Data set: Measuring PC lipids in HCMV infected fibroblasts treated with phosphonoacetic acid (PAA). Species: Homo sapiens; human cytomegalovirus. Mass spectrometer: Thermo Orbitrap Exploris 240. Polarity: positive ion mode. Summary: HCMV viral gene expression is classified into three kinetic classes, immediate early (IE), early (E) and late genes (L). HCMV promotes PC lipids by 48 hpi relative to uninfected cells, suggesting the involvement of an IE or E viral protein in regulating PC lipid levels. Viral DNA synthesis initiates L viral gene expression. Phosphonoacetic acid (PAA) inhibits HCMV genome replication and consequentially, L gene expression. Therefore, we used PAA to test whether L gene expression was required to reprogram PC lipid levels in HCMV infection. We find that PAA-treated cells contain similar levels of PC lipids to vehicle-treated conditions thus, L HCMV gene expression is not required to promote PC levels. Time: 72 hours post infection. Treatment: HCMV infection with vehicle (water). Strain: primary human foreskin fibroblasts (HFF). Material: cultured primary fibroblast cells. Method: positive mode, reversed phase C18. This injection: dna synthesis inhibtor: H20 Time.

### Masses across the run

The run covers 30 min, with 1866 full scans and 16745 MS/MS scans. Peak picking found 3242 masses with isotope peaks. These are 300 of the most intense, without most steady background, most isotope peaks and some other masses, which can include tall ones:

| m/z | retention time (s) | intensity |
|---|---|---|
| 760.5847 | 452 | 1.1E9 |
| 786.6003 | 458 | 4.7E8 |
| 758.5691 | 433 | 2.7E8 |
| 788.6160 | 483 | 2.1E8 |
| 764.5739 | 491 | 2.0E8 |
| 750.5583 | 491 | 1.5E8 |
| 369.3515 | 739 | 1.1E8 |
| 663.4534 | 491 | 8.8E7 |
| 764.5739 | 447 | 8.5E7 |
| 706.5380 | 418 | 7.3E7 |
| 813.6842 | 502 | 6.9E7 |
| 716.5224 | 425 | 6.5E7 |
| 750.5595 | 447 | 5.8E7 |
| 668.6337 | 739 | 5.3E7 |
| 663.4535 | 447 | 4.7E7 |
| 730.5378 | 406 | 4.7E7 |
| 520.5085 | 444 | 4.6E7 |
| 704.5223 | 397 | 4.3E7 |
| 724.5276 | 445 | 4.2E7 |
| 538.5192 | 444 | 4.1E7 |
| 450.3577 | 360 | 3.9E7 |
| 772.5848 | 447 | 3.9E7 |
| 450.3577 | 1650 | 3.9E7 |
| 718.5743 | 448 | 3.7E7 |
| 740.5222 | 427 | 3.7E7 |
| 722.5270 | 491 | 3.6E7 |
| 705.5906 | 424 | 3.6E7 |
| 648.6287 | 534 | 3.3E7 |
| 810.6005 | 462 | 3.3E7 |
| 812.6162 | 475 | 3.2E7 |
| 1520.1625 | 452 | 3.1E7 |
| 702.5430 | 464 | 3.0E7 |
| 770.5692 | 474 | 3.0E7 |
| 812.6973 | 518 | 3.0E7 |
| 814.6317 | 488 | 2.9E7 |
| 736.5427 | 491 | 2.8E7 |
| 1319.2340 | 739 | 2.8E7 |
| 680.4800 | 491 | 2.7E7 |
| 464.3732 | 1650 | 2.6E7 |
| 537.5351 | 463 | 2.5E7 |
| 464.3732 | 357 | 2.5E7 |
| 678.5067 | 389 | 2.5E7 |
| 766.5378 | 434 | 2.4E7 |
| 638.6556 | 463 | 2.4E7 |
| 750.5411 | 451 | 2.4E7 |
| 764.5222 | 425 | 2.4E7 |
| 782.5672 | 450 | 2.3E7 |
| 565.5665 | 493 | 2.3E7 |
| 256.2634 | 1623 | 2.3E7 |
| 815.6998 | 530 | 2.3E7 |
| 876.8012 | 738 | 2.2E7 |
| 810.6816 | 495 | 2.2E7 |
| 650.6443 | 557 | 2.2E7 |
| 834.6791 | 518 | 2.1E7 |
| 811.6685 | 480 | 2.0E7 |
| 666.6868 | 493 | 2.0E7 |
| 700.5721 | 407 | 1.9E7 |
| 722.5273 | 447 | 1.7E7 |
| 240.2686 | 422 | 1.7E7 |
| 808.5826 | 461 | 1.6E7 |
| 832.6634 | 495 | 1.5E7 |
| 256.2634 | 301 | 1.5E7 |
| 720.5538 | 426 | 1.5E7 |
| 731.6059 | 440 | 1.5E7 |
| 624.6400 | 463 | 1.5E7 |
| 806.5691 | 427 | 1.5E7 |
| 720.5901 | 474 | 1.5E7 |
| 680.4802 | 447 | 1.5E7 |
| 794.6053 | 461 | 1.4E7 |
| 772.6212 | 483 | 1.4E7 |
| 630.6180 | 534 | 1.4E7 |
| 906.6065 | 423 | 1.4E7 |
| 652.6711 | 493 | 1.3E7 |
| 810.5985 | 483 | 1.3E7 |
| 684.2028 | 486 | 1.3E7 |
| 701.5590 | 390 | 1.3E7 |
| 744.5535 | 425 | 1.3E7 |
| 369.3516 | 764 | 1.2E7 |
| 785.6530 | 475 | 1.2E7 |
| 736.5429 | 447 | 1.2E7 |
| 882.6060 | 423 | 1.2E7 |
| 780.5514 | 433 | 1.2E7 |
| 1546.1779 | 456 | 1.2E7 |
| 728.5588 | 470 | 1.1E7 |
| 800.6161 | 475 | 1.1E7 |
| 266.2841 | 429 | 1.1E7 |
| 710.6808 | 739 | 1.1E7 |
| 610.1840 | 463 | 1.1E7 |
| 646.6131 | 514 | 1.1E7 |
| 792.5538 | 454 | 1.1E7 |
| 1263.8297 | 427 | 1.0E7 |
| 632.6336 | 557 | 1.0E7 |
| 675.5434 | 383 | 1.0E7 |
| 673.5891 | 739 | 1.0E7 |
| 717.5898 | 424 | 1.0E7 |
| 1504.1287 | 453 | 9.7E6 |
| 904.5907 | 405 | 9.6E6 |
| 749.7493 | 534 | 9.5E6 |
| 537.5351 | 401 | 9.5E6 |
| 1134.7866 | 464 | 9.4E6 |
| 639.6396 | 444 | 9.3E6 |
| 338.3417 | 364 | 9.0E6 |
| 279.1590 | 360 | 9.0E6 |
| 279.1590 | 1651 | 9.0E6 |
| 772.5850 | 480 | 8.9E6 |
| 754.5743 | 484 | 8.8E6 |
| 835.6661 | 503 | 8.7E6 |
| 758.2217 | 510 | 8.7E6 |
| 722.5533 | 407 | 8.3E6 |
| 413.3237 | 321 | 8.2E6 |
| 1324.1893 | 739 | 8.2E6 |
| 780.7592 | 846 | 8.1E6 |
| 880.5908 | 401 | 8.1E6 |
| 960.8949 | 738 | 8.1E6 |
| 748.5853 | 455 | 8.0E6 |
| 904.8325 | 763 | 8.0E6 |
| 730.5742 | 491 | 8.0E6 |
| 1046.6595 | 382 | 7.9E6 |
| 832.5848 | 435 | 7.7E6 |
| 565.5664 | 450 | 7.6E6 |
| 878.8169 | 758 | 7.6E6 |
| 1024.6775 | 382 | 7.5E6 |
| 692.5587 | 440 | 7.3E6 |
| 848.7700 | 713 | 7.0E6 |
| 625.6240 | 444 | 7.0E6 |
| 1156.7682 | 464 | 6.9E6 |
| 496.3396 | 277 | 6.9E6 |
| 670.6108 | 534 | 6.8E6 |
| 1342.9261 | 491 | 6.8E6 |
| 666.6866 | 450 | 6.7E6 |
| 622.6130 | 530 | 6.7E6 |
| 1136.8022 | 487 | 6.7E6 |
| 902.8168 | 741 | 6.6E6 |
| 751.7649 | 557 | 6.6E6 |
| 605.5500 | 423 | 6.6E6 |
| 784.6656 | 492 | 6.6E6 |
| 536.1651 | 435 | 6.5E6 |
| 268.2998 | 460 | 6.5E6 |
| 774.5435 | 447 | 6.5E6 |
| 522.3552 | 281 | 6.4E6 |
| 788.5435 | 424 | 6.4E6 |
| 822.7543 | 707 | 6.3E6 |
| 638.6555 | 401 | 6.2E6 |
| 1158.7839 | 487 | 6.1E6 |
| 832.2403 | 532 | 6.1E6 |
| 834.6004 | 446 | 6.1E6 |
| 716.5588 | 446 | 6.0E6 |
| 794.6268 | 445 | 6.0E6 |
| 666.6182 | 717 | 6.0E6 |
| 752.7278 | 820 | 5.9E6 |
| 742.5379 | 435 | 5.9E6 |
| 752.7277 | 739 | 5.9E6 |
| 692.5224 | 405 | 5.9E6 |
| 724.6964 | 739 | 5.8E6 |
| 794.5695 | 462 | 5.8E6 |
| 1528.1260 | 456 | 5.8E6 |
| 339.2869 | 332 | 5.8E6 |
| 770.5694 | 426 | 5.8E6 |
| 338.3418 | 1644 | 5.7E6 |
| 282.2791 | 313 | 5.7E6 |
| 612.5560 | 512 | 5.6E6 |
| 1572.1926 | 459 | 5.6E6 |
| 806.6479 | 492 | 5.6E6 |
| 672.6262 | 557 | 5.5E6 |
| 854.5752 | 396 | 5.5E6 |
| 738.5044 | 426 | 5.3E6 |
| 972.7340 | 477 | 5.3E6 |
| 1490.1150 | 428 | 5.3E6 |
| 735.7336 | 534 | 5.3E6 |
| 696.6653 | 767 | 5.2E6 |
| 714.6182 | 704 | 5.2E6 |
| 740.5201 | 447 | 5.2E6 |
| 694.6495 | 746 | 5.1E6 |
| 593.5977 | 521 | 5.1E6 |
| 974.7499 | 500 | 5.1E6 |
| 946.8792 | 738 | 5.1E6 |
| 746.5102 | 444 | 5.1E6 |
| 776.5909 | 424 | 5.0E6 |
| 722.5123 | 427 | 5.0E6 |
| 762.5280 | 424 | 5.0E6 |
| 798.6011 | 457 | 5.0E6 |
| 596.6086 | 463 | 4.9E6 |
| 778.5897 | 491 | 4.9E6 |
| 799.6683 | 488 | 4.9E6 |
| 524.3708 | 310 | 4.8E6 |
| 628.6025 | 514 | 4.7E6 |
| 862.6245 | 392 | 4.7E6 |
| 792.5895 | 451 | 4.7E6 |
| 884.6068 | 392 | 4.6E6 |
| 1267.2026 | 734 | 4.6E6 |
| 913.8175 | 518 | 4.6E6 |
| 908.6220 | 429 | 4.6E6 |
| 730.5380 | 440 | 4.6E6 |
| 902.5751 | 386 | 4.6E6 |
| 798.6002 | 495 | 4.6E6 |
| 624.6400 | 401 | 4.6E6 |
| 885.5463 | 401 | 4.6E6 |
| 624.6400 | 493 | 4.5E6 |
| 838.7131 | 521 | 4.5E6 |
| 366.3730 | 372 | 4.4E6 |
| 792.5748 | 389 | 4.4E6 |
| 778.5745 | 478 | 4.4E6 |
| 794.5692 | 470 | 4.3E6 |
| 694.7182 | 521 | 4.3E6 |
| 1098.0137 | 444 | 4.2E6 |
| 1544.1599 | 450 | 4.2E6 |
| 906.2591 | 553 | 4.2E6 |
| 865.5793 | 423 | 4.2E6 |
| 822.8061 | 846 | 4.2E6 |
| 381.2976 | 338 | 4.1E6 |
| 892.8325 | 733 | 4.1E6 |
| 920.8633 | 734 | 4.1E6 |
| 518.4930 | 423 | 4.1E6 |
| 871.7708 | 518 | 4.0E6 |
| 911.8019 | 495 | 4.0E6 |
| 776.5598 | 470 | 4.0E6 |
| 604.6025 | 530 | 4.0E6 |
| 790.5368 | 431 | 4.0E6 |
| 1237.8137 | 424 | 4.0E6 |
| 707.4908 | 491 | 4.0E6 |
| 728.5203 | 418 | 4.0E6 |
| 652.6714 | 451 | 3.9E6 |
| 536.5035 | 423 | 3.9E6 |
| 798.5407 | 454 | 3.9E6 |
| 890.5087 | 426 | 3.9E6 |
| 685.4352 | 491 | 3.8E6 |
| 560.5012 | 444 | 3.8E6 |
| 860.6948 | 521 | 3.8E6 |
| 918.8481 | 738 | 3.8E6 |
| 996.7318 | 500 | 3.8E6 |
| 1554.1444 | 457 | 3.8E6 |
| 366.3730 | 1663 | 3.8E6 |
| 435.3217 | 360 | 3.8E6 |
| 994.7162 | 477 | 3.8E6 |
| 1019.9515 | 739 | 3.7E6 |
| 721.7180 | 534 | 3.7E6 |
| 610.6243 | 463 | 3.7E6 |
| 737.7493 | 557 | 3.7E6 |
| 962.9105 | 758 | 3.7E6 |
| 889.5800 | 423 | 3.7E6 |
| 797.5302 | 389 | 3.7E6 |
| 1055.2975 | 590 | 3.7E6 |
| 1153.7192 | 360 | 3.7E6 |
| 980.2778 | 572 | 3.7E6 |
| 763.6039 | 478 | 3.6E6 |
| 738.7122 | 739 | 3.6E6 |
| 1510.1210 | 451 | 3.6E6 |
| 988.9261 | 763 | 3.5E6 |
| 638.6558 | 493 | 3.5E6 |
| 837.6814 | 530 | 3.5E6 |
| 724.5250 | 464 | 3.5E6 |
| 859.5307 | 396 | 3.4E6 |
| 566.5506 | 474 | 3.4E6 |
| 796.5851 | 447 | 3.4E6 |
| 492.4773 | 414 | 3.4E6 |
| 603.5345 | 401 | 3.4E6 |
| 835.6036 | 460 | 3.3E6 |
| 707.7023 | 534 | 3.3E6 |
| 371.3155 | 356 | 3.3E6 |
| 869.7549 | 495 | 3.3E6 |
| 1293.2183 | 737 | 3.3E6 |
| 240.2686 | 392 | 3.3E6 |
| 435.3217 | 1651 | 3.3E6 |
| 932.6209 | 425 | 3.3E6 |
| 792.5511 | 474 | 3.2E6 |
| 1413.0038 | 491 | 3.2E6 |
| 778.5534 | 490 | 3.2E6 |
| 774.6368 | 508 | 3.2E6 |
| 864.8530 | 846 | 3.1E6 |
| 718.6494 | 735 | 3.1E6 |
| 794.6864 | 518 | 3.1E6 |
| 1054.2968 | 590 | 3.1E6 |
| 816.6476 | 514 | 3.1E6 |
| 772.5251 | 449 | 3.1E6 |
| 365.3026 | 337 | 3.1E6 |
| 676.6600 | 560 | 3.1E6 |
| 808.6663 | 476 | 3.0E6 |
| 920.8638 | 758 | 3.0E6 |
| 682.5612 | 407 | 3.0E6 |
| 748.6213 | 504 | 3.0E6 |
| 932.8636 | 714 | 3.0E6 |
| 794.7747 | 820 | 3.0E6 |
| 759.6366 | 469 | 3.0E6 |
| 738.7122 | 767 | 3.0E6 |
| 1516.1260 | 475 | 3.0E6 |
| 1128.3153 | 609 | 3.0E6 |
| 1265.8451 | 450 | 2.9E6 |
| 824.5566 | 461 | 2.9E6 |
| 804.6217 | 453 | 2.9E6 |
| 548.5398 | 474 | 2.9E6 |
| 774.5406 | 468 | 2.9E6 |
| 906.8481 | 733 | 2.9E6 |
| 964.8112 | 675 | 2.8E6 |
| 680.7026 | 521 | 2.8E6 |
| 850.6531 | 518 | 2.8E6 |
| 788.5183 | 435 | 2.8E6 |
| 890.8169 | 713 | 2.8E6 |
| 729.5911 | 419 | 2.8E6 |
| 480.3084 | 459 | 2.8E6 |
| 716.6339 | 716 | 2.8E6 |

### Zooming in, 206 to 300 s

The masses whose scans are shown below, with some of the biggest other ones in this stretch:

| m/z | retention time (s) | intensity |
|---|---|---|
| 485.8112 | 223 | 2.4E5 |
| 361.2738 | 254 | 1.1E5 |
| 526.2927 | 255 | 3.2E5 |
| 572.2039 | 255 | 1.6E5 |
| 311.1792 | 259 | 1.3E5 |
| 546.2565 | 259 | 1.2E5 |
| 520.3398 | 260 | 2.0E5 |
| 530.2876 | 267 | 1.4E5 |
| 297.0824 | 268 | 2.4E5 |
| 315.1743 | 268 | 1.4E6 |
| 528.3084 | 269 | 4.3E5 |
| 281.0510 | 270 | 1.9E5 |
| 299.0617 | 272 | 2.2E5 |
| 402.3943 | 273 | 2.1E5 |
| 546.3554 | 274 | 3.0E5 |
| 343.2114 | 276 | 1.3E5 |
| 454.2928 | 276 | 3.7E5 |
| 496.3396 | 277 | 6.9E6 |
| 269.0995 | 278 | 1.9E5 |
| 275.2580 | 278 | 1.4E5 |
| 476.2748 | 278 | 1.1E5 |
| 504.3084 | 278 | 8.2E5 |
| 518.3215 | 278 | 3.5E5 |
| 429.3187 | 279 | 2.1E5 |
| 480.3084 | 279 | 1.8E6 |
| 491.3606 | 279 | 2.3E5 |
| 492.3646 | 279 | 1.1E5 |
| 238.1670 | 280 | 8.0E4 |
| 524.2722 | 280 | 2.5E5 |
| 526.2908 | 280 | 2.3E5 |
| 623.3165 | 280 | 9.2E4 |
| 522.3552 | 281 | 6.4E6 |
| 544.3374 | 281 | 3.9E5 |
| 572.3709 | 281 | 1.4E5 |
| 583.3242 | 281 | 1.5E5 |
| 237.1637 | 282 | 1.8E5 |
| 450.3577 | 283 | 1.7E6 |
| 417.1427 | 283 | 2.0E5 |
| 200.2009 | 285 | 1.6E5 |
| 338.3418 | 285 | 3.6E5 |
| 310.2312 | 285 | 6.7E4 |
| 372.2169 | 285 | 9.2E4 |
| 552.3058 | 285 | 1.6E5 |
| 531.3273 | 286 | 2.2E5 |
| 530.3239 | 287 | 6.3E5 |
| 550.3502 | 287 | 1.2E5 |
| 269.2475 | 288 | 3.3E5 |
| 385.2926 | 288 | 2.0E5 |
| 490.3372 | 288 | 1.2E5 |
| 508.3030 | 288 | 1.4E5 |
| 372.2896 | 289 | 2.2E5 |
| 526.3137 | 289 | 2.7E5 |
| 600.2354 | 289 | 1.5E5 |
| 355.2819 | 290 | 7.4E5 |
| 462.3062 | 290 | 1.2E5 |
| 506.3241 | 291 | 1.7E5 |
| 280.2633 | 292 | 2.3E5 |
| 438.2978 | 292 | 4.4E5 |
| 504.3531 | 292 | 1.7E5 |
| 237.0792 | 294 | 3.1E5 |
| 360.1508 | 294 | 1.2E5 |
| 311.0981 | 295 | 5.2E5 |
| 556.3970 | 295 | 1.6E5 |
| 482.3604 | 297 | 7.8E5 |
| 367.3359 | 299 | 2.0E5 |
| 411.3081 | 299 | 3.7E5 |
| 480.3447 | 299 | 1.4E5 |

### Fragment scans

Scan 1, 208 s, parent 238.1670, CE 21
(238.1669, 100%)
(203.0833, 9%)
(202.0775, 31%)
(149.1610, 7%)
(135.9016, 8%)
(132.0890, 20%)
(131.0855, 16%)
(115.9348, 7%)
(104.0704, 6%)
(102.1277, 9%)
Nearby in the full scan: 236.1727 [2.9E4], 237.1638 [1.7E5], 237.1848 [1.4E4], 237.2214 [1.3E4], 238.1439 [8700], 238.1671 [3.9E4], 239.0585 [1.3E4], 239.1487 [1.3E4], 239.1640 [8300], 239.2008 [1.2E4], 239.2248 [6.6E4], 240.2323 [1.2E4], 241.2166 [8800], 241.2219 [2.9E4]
The ion is C18H21+. The selected precursor is its M+1 isotope peak.

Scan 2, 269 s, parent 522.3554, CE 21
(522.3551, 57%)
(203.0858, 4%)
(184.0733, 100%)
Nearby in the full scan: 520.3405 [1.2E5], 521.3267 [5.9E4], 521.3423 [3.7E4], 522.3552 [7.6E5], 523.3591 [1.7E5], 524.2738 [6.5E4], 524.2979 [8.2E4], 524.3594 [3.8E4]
The ion is C26H53NO7P+. Estimated probability 1.00. Class: Glycerophospholipids.
Annotated peaks:
  184.0733 = C5H15NO4P+
  522.3551 = precursor

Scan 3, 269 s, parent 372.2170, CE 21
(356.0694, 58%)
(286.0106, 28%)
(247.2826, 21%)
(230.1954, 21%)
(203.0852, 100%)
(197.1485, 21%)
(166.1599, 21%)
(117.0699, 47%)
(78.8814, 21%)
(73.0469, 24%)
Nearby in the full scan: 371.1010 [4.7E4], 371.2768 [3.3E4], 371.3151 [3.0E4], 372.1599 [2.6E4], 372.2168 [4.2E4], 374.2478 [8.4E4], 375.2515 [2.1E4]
Best ion formula, uncertain: C22H30NO4+.

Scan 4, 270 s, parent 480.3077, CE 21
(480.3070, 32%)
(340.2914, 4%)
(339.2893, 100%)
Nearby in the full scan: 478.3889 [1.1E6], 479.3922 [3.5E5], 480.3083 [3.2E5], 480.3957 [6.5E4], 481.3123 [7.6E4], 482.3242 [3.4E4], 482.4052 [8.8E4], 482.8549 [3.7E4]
[M+H]+ of LPE 18:1, C23H46NO7P (rule-based lipid annotation). The chain is known only by its carbons and double bonds.
Annotated peaks:
  339.2893 = C21H39O3+
  480.3070 = precursor

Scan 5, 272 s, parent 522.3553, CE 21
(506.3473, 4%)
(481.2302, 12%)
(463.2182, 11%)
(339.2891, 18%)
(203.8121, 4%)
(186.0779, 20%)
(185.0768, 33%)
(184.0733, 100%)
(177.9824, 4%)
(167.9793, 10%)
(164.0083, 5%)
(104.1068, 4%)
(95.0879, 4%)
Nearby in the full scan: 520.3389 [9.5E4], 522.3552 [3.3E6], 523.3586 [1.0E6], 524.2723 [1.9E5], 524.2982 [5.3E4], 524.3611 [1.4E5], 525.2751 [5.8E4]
Level 3: LPC 18:1 | C26H52NO7P | [M+H]+. The chain is known only by its carbons and double bonds.
Annotated peaks:
  104.1068 = C5H14NO+
  184.0733 = C5H15NO4P+
  339.2891 = C21H39O3+

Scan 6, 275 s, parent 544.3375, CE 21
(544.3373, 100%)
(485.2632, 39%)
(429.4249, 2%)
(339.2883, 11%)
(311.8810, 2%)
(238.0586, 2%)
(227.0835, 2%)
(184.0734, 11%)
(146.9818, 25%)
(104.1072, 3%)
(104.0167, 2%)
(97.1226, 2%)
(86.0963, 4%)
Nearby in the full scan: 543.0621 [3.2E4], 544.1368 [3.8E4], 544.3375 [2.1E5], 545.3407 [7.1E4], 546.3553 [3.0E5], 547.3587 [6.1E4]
Appears at about the same time as scan 5, and the two masses fit one molecule, C26H52NO7P, as [M+H]+ there and [M+Na]+ here. So this ion is probably C26H52NNaO7P+.
Annotated peaks:
  86.0963 = C5H12N+
  104.1072 = C5H14NO+
  146.9818 = C2H5NaO4P+
  339.2883 = C21H39O3+
  485.2632 = C23H43NaO7P+ (C3H9N lost)
  544.3373 = precursor

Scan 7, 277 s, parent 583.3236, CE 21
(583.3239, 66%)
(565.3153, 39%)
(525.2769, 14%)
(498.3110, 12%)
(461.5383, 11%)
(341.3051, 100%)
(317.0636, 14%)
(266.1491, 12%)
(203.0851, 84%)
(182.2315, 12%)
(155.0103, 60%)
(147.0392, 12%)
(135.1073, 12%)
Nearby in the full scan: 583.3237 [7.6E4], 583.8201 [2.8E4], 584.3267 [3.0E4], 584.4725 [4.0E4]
Likely the lipid LPI 18:0 (C27H53O12P, [M+H-H2O]+). This scan alone may not settle the call. Estimated probability 0.79.
Annotated peaks:
  155.0103 = C3H8O5P+
  203.0851 = C16H11+
  317.0636 = C9H18O10P+
  341.3051 = C21H41O3+
  583.3239 = precursor

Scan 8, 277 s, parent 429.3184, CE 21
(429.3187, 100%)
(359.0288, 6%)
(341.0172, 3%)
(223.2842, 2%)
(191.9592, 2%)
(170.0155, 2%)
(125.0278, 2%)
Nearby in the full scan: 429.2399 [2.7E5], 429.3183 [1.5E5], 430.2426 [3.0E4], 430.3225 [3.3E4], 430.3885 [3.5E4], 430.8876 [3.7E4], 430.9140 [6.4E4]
Reads as siloxane background ion. This scan alone may not settle the call. Estimated probability 0.93. The spectrum may be mixed.

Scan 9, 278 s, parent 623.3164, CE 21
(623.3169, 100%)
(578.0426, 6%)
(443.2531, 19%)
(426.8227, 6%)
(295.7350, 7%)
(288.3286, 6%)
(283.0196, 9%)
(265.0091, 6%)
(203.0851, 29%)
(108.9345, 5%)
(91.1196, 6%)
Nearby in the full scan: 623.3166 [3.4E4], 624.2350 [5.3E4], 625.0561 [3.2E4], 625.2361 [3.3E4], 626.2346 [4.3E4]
Likely the lipid LPI 18:0 (C27H53O12P, [M+Na]+). Another ion of the same compound would help confirm this. Estimated probability 0.77.
Annotated peaks:
  203.0851 = C16H11+
  265.0091 = C6H11NaO8P+
  283.0196 = C6H13NaO9P+
  443.2531 = C21H41NaO6P+
  623.3169 = precursor

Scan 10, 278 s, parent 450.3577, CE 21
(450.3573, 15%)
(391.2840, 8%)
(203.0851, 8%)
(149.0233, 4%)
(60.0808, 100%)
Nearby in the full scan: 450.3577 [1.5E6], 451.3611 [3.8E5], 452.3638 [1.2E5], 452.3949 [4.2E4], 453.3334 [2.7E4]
The ion is C27H48NO4+. Estimated probability 0.97.
Annotated peaks:
  60.0808 = C3H10N+
  149.0233 = C8H5O3+
  391.2840 = C24H39O4+ (C3H9N lost)
  450.3573 = precursor

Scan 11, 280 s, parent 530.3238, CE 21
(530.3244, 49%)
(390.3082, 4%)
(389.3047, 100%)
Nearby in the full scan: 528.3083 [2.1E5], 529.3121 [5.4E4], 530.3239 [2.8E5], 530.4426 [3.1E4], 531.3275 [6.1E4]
[M+H]+ of LPE 22:4, C27H48NO7P (rule-based lipid annotation). The chain is known only by its carbons and double bonds.
Annotated peaks:
  389.3047 = C25H41O3+
  530.3244 = precursor

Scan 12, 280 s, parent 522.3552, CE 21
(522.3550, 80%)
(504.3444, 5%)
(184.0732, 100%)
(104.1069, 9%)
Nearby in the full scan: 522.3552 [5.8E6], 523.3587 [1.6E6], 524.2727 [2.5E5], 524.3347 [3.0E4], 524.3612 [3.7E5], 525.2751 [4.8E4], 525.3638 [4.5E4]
The ion is C26H53NO7P+. Estimated probability 1.00. Class: Glycerophospholipids.
Annotated peaks:
  104.1069 = C5H14NO+
  184.0732 = C5H15NO4P+
  504.3444 = C26H51NO6P+ (H2O lost)
  522.3550 = precursor

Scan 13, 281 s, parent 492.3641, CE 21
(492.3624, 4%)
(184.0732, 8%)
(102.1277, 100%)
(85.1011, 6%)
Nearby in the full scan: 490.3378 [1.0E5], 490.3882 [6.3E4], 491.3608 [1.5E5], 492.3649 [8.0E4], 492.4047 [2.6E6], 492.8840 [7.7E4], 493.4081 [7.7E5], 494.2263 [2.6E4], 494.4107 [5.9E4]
Ranked ion formulas (unconfirmed): C24H50N3O7+, score 0.12. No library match. The spectrum may be mixed.

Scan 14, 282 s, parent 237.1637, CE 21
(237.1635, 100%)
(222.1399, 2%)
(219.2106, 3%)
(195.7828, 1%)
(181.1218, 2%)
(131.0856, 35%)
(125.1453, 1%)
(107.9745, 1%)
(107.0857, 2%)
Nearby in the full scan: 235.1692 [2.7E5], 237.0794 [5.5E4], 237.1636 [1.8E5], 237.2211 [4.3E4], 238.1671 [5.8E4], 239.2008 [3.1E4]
The ion is C18H21+. Estimated probability 0.99.
Ranked candidates:
  1,1-bis(3,5-dimethylphenyl)ethanol, Cc1cc(C)cc(C(C)(O)c2cc(C)cc(C)c2)c1 as [M+H-H2O]+ (8%)
  4-[1-(3,4-dimethylphenyl)ethenyl]-1,2-dimethylbenzene, C=C(c1ccc(C)c(C)c1)c1ccc(C)c(C)c1 as [M+H]+ (5%)
  1-[1-(3,5-dimethylphenyl)ethenyl]-3,5-dimethylbenzene, C=C(c1cc(C)cc(C)c1)c1cc(C)cc(C)c1 as [M+H]+ (4%)
  1,1-bis(2,5-dimethylphenyl)ethanol, Cc1ccc(C)c(C(C)(O)c2cc(C)ccc2C)c1 as [M+H-H2O]+ (3%)
  none of these (80%)
Annotated peaks:
  107.0857 = C8H11+
  131.0856 = C10H11+
  237.1635 = precursor

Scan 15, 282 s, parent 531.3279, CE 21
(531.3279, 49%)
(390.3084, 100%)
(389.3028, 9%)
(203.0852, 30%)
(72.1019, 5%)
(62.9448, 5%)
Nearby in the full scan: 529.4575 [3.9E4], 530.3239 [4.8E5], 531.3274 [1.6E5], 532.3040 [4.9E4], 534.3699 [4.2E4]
Best ion formula, uncertain: C27H49NO7P+. The selected precursor is its M+1 isotope peak.

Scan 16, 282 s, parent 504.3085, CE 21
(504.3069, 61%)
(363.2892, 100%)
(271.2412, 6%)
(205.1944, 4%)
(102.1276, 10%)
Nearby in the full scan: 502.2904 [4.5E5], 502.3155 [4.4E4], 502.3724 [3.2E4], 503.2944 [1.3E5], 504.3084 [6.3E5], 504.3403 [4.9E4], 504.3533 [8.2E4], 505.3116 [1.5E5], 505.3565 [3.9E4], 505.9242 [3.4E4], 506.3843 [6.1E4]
Lipid: LPE 20:3 (C25H46NO7P, [M+H]+).
Annotated peaks:
  102.1276 = C6H16N+
  271.2412 = C20H31+
  363.2892 = C23H39O3+
  504.3069 = precursor

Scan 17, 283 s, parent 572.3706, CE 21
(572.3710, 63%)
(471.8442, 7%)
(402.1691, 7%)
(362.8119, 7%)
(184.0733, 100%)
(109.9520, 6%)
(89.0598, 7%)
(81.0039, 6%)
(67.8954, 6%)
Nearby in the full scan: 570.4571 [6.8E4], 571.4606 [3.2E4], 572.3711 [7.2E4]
Best ion formula, uncertain: C30H55NO7P+. Estimated probability 0.51.
Annotated peaks:
  184.0733 = C5H15NO4P+
  572.3710 = precursor

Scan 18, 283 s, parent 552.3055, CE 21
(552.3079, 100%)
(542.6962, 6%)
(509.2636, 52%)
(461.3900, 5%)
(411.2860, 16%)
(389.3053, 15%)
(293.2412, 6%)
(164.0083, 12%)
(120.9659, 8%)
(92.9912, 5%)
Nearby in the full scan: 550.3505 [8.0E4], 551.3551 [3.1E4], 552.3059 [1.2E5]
Elutes with scan 11, and the two masses fit one molecule, C27H48NO7P, as [M+H]+ there and [M+Na]+ here. Likely the lipid LPE 22:4 (C27H48NO7P, [M+Na]+). Estimated probability 0.87.
Annotated peaks:
  164.0083 = C2H8NNaO4P+
  389.3053 = C25H41O3+
  411.2860 = C25H40NaO3+
  509.2636 = C25H43NaO7P+ (C2H5N lost)
  552.3079 = precursor

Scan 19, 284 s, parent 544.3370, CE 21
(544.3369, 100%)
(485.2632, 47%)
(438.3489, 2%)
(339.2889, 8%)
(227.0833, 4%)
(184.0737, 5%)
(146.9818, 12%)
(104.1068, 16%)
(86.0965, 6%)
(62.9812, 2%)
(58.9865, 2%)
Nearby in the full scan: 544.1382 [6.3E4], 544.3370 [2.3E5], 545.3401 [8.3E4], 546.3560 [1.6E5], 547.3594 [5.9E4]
Comes out with scan 5, and the two masses fit one molecule, C26H52NO7P, as [M+H]+ there and [M+Na]+ here. Tentative: LPC 18:1 (C26H52NO7P, [M+Na]+). (lysophosphatidylcholine).
Annotated peaks:
  86.0965 = C5H12N+
  104.1068 = C5H14NO+
  146.9818 = C2H5NaO4P+
  339.2889 = C21H39O3+
  485.2632 = C23H43NaO7P+ (C3H9N lost)
  544.3369 = precursor

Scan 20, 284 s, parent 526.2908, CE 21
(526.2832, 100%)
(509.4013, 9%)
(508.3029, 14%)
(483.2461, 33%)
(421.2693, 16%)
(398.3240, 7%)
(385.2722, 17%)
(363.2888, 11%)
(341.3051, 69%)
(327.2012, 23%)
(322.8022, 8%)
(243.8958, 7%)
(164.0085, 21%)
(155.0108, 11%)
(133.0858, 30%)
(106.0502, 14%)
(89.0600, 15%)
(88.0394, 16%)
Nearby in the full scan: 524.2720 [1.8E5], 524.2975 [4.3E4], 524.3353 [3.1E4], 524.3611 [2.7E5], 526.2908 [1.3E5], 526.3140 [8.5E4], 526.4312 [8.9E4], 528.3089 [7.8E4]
Appears at about the same time as scan 16, and the two masses fit one molecule, C25H46NO7P, as [M+H]+ there and [M+Na]+ here. Going by this scan only: No formula scored well. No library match. The spectrum may be mixed.

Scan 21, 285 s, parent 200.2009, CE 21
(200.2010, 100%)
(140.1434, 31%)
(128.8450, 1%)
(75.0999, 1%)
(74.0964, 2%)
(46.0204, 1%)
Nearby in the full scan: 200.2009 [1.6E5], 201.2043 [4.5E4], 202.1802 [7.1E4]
Ion C12H26NO+, likely [M+H]+ of C12H25NO; structure open. Estimated probability 0.81.
Annotated peaks:
  74.0964 = C4H12N+
  140.1434 = C9H18N+ (C3H8O lost)
  200.2010 = precursor

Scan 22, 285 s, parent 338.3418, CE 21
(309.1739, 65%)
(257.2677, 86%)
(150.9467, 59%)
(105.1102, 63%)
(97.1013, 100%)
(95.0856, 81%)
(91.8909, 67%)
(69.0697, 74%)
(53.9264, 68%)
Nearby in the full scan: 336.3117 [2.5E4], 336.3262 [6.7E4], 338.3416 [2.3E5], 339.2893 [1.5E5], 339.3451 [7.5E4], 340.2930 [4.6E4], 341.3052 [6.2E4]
Best ion formula, uncertain: C22H44NO+. Some main peaks are unassigned, so the spectrum may be mixed.

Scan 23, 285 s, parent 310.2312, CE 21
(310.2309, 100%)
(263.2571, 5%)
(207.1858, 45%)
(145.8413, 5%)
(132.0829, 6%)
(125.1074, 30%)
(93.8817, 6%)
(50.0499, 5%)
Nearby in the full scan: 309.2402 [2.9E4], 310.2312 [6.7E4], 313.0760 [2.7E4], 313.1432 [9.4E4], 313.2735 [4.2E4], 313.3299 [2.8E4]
[M+H]+ of C17H31N3S; best candidate, uncertain: N,N'-dicyclohexylthiomorpholine-4-carboximidamide, C1CCC(N=C(NC2CCCCC2)N2CCSCC2)CC1. This scan alone may not settle the call. Estimated probability 0.52.
Ranked candidates for C17H31N3S [M+H]+:
  N,N'-dicyclohexylthiomorpholine-4-carboximidamide, C1CCC(N=C(NC2CCCCC2)N2CCSCC2)CC1 (52%)
  none of these (48%)
Annotated peaks:
  125.1074 = C7H13N2+
  207.1858 = C13H23N2+
  310.2309 = precursor

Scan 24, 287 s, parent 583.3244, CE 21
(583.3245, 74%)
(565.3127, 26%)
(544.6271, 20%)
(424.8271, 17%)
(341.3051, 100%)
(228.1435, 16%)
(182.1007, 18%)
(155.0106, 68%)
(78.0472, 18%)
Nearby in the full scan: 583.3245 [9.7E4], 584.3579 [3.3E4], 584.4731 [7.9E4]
Likely the lipid LPI 18:0 (C27H53O12P, [M+H-H2O]+). This scan alone may not settle the call. Estimated probability 0.79.
Annotated peaks:
  78.0472 = C6H6+•
  155.0106 = C3H8O5P+
  341.3051 = C21H41O3+
  565.3127 = C27H50O10P+ (H2O lost)
  583.3245 = precursor

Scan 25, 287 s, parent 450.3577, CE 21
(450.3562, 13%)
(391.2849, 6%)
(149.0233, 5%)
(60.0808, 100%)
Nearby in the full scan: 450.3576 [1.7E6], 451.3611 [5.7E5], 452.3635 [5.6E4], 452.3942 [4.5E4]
The ion is C27H48NO4+. Estimated probability 0.97.
Annotated peaks:
  60.0808 = C3H10N+
  149.0233 = C8H5O3+
  391.2849 = C24H39O4+ (C3H9N lost)
  450.3562 = precursor

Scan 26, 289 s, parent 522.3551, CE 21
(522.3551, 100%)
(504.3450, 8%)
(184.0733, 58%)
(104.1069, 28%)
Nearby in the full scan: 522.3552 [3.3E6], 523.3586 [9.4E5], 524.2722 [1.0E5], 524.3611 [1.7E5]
[M+H]+ of LPC 18:1, C26H52NO7P (rule-based lipid annotation).
Annotated peaks:
  104.1069 = C5H14NO+
  184.0733 = C5H15NO4P+
  504.3450 = C26H51NO6P+ (H2O lost)
  522.3551 = precursor

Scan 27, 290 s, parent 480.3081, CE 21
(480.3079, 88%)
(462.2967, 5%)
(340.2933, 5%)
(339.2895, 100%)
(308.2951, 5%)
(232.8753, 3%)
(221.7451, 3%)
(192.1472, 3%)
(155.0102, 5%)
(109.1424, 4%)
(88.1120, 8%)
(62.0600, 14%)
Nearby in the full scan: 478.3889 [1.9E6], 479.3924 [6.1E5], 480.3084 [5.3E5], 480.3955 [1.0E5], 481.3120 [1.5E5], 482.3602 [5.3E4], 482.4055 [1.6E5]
lysophosphatidylethanolamine; LPE 18:1; C23H46NO7P; [M+H]+.
Annotated peaks:
  62.0600 = C2H8NO+
  88.1120 = C5H14N+
  155.0102 = C3H8O5P+
  308.2951 = C20H38NO+
  339.2895 = C21H39O3+
  462.2967 = C23H45NO6P+ (H2O lost)
  480.3079 = precursor

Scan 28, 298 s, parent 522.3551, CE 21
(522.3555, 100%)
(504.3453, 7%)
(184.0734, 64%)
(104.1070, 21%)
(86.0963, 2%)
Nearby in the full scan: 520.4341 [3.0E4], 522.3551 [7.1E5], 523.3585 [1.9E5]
[M+H]+ of LPC 18:1, C26H52NO7P (rule-based lipid annotation).
Annotated peaks:
  104.1070 = C5H14NO+
  184.0734 = C5H15NO4P+
  504.3453 = C26H51NO6P+ (H2O lost)
  522.3555 = precursor

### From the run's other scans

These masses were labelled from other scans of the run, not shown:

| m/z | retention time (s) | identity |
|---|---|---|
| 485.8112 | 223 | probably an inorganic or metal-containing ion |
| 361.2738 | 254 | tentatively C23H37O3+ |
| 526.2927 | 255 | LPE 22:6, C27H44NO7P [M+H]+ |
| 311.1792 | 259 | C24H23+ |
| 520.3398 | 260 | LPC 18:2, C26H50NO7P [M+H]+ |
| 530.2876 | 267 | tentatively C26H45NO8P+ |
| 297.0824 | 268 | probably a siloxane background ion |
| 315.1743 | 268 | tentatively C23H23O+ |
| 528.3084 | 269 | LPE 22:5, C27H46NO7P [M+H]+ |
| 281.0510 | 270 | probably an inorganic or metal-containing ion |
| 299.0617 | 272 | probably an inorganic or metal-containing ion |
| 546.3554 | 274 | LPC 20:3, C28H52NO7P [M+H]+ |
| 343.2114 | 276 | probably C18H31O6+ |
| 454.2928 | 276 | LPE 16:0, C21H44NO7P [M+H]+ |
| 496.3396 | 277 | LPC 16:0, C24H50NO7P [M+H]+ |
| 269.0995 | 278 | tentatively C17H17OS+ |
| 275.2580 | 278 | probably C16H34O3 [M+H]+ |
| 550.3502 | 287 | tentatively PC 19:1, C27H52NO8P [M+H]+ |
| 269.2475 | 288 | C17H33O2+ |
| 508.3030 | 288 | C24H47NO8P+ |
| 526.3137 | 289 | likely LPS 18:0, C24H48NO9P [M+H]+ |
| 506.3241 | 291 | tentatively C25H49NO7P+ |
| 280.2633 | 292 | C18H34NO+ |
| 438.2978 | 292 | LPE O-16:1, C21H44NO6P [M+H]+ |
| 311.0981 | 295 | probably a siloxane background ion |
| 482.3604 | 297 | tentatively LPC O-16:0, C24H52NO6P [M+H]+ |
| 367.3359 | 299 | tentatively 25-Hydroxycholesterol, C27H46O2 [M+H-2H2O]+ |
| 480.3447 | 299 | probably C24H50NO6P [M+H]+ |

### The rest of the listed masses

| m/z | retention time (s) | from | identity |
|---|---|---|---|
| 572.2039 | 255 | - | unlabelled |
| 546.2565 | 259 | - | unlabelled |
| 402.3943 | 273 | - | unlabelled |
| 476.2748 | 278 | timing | probably [M+Na]+ of the molecule that gives 454.2928 (LPE 16:0) |
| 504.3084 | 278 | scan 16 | LPE 20:3, C25H46NO7P [M+H]+ |
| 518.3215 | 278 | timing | probably [M+Na]+ of the molecule that gives 496.3396 (LPC 16:0) |
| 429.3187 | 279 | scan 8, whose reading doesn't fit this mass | unlabelled |
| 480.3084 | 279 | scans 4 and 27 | LPE 18:1, C23H46NO7P [M+H]+ |
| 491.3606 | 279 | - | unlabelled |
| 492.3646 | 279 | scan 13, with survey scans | probably an isotope peak of 491.3606 |
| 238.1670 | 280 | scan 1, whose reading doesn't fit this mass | unlabelled |
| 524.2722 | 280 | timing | probably [M+2Na-H]+ of the molecule that gives 480.3084 (LPE 18:1) |
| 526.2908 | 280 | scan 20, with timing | probably [M+Na]+ of the molecule that gives 504.3084 (LPE 20:3) |
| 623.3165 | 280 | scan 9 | likely LPI 18:0, C27H53O12P [M+Na]+ |
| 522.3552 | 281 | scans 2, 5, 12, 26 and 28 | LPC 18:1, C26H52NO7P [M+H]+ |
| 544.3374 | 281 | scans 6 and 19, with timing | probably [M+Na]+ of the molecule that gives 522.3552 (LPC 18:1) |
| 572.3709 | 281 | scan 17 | tentatively C30H55NO7P+ |
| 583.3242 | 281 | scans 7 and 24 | likely LPI 18:0, C27H53O12P [M+H-H2O]+ |
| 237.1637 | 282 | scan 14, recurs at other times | C18H21+ (perhaps background, or a peak's tail) |
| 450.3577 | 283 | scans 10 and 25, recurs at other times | C27H48NO4+ (perhaps background, or a peak's tail) |
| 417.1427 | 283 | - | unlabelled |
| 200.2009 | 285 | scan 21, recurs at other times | probably C12H25NO [M+H]+ (perhaps background, or a peak's tail) |
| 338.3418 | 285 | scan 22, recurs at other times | tentatively C22H44NO+ (the spectrum may be mixed) (perhaps background, or a peak's tail) |
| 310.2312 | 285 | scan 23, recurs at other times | tentatively N,N'-dicyclohexylthiomorpholine-4-carboximidamide, C17H31N3S [M+H]+ (perhaps background, or a peak's tail) |
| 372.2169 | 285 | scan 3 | tentatively C22H30NO4+ |
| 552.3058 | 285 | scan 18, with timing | probably [M+Na]+ of the molecule that gives 530.3239 (LPE 22:4) |
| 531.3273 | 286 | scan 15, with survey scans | probably an isotope peak of 530.3239 |
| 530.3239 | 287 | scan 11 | LPE 22:4, C27H48NO7P [M+H]+ |
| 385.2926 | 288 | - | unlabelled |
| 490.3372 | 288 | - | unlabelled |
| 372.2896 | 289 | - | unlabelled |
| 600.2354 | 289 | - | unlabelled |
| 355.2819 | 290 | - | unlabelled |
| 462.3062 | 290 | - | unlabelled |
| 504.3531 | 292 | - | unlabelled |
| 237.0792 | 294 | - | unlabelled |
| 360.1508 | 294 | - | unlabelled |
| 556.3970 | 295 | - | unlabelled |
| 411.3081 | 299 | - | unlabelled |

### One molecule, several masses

- At 276 s, 2 masses probably come from one molecule, LPE 16:0 (C21H44NO7P): 454.2928 [M+H]+ and 476.2748 [M+Na]+.
- At 277 s, 2 masses probably come from one molecule, LPC 16:0 (C24H50NO7P): 496.3396 [M+H]+ and 518.3215 [M+Na]+.
- At 278 s, 2 masses probably come from one molecule, LPE 20:3 (C25H46NO7P): 504.3084 [M+H]+ and 526.2908 [M+Na]+.
- At 279 s, 2 masses probably come from one molecule, LPE 18:1 (C23H46NO7P): 480.3084 [M+H]+ and 524.2722 [M+2Na-H]+.
- At 281 s, 2 masses probably come from one molecule, LPC 18:1 (C26H52NO7P): 522.3552 [M+H]+ and 544.3374 [M+Na]+.
- At 287 s, 2 masses probably come from one molecule, LPE 22:4 (C27H48NO7P): 530.3239 [M+H]+ and 552.3058 [M+Na]+.